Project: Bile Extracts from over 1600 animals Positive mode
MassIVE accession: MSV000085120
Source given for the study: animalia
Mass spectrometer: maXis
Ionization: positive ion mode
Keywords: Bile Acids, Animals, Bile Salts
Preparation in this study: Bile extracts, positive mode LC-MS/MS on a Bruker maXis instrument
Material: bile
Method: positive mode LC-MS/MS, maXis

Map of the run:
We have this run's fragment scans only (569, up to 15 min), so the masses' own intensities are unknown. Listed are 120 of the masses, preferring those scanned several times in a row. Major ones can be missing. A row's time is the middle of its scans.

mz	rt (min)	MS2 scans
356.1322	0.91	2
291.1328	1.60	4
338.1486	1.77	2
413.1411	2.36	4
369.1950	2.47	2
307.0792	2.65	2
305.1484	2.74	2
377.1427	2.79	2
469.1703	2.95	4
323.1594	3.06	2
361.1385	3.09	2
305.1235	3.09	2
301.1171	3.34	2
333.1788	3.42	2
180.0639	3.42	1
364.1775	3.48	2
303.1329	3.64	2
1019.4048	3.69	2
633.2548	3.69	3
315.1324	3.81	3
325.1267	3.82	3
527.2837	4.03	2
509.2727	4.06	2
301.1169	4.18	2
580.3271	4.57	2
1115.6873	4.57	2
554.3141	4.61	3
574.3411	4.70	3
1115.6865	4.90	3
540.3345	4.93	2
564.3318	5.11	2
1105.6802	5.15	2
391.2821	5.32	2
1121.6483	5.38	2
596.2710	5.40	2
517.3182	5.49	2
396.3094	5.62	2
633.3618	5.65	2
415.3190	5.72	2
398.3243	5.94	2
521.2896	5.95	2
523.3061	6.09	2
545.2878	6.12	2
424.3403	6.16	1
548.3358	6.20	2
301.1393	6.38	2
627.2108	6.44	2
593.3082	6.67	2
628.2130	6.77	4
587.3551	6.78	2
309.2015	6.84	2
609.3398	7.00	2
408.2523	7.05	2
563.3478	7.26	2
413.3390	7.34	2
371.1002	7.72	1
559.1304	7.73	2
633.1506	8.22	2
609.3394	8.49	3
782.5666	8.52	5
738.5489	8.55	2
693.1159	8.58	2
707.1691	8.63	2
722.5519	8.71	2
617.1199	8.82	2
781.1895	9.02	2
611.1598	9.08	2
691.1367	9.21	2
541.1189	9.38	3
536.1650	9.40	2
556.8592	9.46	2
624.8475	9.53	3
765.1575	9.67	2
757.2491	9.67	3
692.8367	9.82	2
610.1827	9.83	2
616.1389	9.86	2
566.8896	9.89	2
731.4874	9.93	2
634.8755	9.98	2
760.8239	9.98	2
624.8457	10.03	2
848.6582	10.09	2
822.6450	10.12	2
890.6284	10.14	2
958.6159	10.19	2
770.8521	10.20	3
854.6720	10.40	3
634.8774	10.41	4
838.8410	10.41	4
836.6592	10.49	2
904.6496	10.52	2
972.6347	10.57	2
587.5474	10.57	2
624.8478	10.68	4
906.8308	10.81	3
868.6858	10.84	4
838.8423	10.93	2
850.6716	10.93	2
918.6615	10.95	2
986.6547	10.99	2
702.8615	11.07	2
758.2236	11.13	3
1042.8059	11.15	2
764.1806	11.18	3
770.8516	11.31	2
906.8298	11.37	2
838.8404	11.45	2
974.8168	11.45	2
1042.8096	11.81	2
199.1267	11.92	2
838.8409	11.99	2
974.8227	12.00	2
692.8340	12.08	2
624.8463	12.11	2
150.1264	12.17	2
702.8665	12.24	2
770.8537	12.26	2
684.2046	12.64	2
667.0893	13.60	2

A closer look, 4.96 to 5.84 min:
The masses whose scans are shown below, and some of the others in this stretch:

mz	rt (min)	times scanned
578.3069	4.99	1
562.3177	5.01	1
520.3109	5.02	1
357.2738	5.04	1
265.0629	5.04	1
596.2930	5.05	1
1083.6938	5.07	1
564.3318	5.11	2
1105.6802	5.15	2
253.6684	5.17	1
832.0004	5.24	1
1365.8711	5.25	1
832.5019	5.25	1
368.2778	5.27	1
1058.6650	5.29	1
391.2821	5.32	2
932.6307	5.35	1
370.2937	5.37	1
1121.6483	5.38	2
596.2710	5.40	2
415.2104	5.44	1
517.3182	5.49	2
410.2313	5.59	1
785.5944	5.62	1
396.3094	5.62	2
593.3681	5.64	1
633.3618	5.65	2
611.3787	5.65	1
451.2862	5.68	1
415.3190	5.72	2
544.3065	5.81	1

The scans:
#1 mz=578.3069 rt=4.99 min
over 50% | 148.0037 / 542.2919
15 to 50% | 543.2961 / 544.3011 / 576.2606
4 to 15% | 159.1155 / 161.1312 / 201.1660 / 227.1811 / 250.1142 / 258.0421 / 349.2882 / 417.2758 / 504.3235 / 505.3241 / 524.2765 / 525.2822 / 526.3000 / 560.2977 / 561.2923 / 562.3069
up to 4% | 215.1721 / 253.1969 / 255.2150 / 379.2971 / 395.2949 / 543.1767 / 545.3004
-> Assigned product ions: 560.2977 C29H47NNaO6S+, 161.1312 C12H17+, 159.1155 C12H15+. Likely formula C29H49NO7S ([M+Na]+, ion C29H49NNaO7S+). (p = 0.95) Class: Steroids and steroid derivatives.

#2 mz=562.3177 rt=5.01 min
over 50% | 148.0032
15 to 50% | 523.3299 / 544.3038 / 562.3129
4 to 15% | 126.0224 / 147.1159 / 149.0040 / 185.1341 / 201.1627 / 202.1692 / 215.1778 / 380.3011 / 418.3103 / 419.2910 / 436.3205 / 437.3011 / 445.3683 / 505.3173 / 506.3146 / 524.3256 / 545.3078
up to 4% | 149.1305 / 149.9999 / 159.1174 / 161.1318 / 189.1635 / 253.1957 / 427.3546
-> Assigned ions: 544.3038 C29H47NNaO5S+, 380.3011 C19H42NO6+, 201.1627 C15H21+, 126.0224 C2H8NO3S+. Likely formula C29H49NO6S ([M+Na]+, ion C29H49NNaO6S+). (p = 0.95).
Candidates for C29H49NO6S [M+Na]+, with the chance of each:
CCC1C(=O)C2C3CCC(C(C)CC(C)C(=O)NCCS(=O)(=O)O)C3(C)CCC2C2(C)CCC(O)CC12, p=10%
CC(CCCC(C)C1CCC2C3C(O)CC4CC(=O)CCC4(C)C3CCC12C)C(=O)NCCS(=O)(=O)O (in silico), p=7%
other, p=83%

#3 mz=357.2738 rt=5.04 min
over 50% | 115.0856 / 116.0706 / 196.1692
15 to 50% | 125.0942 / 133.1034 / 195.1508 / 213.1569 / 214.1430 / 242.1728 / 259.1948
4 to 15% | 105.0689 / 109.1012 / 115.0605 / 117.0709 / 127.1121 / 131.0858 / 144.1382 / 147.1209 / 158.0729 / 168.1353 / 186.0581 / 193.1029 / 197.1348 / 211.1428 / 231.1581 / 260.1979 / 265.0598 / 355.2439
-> Likely formula C19H36N2O4 ([M+H]+, ion C19H37N2O4+). (p = 0.74).
Candidates for C19H36N2O4 [M+H]+, with the chance of each:
2,5-bis(heptanoylamino)pentanoic acid, CCCCCCC(=O)NCCCC(NC(=O)CCCCCC)C(=O)O, p=39%
CCCCCCCC(=O)CCCCCC(=O)NC(CCCN)C(=O)O (in silico), p=5%
other, p=56%

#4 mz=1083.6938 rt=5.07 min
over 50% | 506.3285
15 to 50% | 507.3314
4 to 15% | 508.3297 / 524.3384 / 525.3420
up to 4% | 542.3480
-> Composition C58H103N2O12S2+; not identified further. (p = 0.94) Class: Steroids and steroid derivatives.

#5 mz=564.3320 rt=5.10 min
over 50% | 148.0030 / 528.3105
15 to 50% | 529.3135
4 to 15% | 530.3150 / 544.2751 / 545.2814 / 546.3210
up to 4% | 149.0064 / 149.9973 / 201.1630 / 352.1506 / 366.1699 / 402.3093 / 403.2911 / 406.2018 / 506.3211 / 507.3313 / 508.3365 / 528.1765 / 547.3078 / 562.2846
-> Assigned product ions: 546.3210 C29H49NNaO5S+, 149.9973 C5H5NNaOS+. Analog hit: Taurodeoxycholic acid | CC(CCC(=O)NCCS(=O)(=O)O)C1CCC2C3CCC4CC(O)CCC4(C)C3CC(O)C12C | [M+Na]+ | delta +42.0470 | +C3H6. Formula C29H51NO6S, [M+Na]+. The link is tentative.

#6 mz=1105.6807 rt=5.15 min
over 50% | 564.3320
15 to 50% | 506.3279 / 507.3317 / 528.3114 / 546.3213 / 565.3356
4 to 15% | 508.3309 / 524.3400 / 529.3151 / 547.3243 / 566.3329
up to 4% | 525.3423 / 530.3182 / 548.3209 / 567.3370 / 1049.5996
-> Appears at about the same time as scan 5, and the two masses fit one molecule, C29H51NO6S, as [M+Na]+ there and [2M+Na]+ here. The ion is then C58H102N2NaO12S2+.

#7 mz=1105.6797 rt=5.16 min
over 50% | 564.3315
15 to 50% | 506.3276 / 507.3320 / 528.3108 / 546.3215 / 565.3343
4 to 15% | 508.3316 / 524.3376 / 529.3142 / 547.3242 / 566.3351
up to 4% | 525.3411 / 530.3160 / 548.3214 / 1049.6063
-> Comes out with scan 5, and the two masses fit one molecule, C29H51NO6S, as [M+Na]+ there and [2M+Na]+ here. So this ion is probably C58H102N2NaO12S2+.

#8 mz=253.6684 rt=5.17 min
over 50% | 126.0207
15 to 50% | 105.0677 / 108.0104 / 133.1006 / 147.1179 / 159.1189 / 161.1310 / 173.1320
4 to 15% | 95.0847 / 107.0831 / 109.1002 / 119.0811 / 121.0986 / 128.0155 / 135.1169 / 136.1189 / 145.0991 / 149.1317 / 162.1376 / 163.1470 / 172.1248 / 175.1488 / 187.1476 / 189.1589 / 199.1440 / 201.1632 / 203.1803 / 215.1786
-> Not annotated.

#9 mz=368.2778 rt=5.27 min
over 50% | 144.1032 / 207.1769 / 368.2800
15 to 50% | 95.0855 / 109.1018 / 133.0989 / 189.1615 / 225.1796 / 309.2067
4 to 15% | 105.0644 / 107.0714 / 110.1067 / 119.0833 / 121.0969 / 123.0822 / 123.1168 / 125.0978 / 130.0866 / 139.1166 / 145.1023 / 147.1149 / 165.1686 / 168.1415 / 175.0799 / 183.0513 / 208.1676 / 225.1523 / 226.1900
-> Peaks explained: 189.1615 C14H21+, 109.1018 C8H13+. Tentative composition C21H38NO4+.

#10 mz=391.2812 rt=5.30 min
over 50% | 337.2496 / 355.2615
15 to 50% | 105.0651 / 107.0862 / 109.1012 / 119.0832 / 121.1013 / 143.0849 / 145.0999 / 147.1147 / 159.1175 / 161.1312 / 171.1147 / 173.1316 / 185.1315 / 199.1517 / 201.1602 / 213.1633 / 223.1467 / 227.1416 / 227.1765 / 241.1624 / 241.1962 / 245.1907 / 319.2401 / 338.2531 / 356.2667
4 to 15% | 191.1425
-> Peaks explained: 355.2615 C24H35O2+, 337.2496 C24H33O+, 159.1175 C12H15+. Composition C24H39O4+; not identified further. (p = 1.00)

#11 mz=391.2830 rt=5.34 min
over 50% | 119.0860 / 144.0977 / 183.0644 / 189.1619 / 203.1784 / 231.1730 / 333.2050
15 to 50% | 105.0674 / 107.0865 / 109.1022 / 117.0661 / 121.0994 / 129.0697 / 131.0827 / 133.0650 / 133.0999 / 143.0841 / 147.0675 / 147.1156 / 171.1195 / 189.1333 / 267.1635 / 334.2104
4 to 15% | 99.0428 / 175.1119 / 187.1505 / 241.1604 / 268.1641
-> Peaks explained: 183.0644 C9H11O4+, 119.0860 C9H11+. Tentative composition C24H39O4+. (p = 0.68)

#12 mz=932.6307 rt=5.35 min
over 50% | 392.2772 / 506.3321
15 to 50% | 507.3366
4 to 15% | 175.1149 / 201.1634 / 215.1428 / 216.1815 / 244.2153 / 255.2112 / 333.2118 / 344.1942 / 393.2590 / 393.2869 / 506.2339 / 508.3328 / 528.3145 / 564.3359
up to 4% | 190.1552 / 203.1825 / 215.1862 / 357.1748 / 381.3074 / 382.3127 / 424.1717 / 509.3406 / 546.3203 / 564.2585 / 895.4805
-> Composition C52H87N2O12+; not identified further. The selected precursor is its M+1 isotope peak. (p = 0.93)

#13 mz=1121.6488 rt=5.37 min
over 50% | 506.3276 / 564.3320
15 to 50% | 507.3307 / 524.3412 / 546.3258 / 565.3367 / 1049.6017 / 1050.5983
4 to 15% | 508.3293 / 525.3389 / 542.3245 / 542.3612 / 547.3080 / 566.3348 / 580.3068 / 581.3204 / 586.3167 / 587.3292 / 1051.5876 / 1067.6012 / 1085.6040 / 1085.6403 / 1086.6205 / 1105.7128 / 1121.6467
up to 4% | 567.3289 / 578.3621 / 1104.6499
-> Tentative composition C58H102KN2O12S2+. Another ion of the same compound would help confirm this. Some main peaks are unassigned, so the spectrum may be mixed.

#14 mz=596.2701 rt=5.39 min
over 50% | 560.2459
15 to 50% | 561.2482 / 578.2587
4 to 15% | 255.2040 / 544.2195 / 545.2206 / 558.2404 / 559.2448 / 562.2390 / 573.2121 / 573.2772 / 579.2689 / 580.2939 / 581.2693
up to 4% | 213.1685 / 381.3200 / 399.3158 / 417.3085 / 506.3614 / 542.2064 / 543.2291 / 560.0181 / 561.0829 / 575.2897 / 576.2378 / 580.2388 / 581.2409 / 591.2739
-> Precursor loses H2O to 578.2587, 2 H2O to 560.2459.

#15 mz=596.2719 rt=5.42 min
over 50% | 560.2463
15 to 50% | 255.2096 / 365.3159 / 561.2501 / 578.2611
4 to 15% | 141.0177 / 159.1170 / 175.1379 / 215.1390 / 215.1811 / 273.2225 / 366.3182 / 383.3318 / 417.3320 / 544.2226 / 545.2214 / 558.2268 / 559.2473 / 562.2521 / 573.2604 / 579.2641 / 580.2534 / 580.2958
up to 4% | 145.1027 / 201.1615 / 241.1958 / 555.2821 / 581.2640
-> Precursor loses H2O to 578.2611, 2 H2O to 560.2463.

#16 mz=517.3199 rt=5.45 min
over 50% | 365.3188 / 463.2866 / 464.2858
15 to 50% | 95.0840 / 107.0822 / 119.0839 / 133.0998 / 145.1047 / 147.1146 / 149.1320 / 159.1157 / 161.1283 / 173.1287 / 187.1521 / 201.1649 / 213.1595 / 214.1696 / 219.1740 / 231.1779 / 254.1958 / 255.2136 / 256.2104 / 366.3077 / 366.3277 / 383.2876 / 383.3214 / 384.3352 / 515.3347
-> Precursor loses 3 H2O to 463.2866. Fragment formulas: 463.2866 C27H43O4S+, 365.3188 C24H45S+, 255.2136 C16H31S+. Likely formula C27H48O7S ([M+H]+, ion C27H49O7S+). (p = 0.84).
Candidates for C27H48O7S [M+H]+, with the chance of each:
CC(CCCC(C)C1CCC2C3C(O)CC4CC(O)CCC4(C)C3CC(O)C12C)COS(=O)(=O)O (in silico), p=13%
other, p=87%

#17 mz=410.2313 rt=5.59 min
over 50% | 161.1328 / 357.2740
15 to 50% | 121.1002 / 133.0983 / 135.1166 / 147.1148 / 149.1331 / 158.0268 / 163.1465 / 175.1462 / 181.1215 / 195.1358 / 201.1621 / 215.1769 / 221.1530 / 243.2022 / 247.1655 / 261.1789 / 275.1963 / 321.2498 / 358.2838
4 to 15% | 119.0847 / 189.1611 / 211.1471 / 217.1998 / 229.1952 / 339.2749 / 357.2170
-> Low-mass fragments fit 161.1328 C12H17+, 149.1331 C11H17+, 135.1166 C10H15+.

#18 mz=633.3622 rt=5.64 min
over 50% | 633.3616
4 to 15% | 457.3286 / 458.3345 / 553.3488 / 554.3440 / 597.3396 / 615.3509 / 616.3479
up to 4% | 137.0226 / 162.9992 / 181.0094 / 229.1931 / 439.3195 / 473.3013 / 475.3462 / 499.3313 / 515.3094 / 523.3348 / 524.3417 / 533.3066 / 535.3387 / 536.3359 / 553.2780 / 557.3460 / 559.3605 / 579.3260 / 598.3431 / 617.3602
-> Precursor loses H2O to 615.3509, 2 H2O to 597.3396, 3 H2O to 579.3260, C6H8O6 to 457.3286. Assigned ions: 615.3509 C33H52NaO9+, 553.3488 C32H50NaO6+, 181.0094 C6H6NaO5+, 162.9992 C6H4NaO4+. Tentative composition C33H54NaO10+. (p = 0.59)

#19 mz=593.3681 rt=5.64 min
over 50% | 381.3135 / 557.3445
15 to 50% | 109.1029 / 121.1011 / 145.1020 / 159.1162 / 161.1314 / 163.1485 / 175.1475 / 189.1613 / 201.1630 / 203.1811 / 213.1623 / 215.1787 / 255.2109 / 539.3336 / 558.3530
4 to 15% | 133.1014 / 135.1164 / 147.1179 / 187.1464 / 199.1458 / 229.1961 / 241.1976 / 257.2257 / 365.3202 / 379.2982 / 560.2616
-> Precursor loses 2 H2O to 557.3445, 3 H2O to 539.3336. Tentative composition C33H53O9+. Another ion of the same compound would help confirm this. (p = 0.73)

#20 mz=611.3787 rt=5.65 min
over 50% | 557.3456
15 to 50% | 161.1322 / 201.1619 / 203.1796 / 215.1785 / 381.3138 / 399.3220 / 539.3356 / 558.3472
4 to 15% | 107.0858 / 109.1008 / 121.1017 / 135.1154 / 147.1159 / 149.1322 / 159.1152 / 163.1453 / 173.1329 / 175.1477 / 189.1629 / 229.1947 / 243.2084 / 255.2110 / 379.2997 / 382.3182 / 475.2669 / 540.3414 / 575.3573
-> Composition C33H55O10+; not identified further. (p = 0.99)

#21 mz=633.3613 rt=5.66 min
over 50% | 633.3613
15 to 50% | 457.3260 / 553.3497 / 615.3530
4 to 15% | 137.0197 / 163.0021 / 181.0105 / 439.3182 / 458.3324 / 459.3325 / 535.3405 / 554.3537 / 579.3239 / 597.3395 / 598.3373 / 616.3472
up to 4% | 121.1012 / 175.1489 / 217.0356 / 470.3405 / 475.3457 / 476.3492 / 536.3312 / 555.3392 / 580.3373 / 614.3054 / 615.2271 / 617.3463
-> Precursor loses H2O to 615.3530, 2 H2O to 597.3395, C6H8O6 to 457.3260. Peaks explained: 615.3530 C33H52NaO9+, 553.3497 C32H50NaO6+, 181.0105 C6H6NaO5+, 137.0197 C5H6NaO3+. Tentative composition C33H54NaO10+. (p = 0.59)

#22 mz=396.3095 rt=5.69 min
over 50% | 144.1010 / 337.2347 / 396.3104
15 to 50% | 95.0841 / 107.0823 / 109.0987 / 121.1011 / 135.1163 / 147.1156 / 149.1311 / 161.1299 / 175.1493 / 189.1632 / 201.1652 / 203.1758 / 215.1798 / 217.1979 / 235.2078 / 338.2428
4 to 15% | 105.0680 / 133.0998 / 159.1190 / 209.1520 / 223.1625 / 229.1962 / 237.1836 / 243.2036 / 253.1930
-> Precursor loses C3H9N to 337.2347. Peaks explained: 337.2347 C20H33O4+, 215.1798 C16H23+, 144.1010 C7H14NO2+. Tentative composition C23H42NO4+. (p = 0.64)

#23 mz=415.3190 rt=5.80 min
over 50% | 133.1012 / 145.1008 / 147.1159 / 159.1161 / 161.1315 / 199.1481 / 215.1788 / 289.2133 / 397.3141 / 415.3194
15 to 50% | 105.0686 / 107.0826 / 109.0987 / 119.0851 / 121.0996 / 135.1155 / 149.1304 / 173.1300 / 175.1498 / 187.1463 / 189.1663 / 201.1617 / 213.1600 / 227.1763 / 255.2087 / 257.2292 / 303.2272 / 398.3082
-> Peaks explained: 289.2133 C19H29O2+, 215.1788 C16H23+, 199.1481 C15H19+, 161.1315 C12H17+, 147.1159 C11H15+, 145.1008 C11H13+. Composition C27H43O3+; not identified further. (p = 1.00).
Candidates for C27H46O5 [M+H-2H2O]+, with the chance of each:
trihydroxycholestanoic acid, CC(CCCC(C)C1CCC2C3C(O)CC4CC(O)CCC4(C)C3CC(O)C12C)C(=O)O, p=14%
other, p=86%

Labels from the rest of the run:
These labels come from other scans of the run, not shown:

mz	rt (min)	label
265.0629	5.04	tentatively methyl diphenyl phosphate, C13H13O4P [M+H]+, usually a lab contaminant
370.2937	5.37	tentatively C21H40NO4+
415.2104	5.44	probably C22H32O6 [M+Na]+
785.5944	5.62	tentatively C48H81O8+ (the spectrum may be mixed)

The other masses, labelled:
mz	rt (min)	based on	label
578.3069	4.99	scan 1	probably C29H49NO7S [M+Na]+
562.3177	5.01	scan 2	probably C29H49NO6S [M+Na]+
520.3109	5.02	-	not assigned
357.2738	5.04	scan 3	probably C19H36N2O4 [M+H]+
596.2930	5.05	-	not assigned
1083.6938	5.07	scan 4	C58H103N2O12S2+
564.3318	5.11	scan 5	probably C29H51NO6S [M+Na]+
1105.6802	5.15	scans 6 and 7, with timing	probably [2M+Na]+ of the molecule that gives 564.3318 (C29H51NO6S)
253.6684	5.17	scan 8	not assigned
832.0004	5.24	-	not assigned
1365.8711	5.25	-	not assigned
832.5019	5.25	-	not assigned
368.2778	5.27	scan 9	tentatively C21H38NO4+
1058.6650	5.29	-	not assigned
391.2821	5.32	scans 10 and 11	C24H39O4+
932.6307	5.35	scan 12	perhaps an isotope peak of C52H87N2O12+
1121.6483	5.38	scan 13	tentatively C58H102KN2O12S2+ (the spectrum may be mixed)
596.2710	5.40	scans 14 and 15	not assigned
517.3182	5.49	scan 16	probably C27H48O7S [M+H]+
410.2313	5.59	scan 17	not assigned
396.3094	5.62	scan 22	tentatively C23H42NO4+
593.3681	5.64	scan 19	tentatively C33H53O9+
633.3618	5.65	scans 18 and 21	tentatively C33H54NaO10+
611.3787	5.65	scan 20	C33H55O10+
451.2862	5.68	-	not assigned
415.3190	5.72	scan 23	C27H43O3+
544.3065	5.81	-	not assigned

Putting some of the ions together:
- At 5.11 min, 2 masses probably come from one molecule, C29H51NO6S: 564.3318 [M+Na]+ and 1105.6802 [2M+Na]+.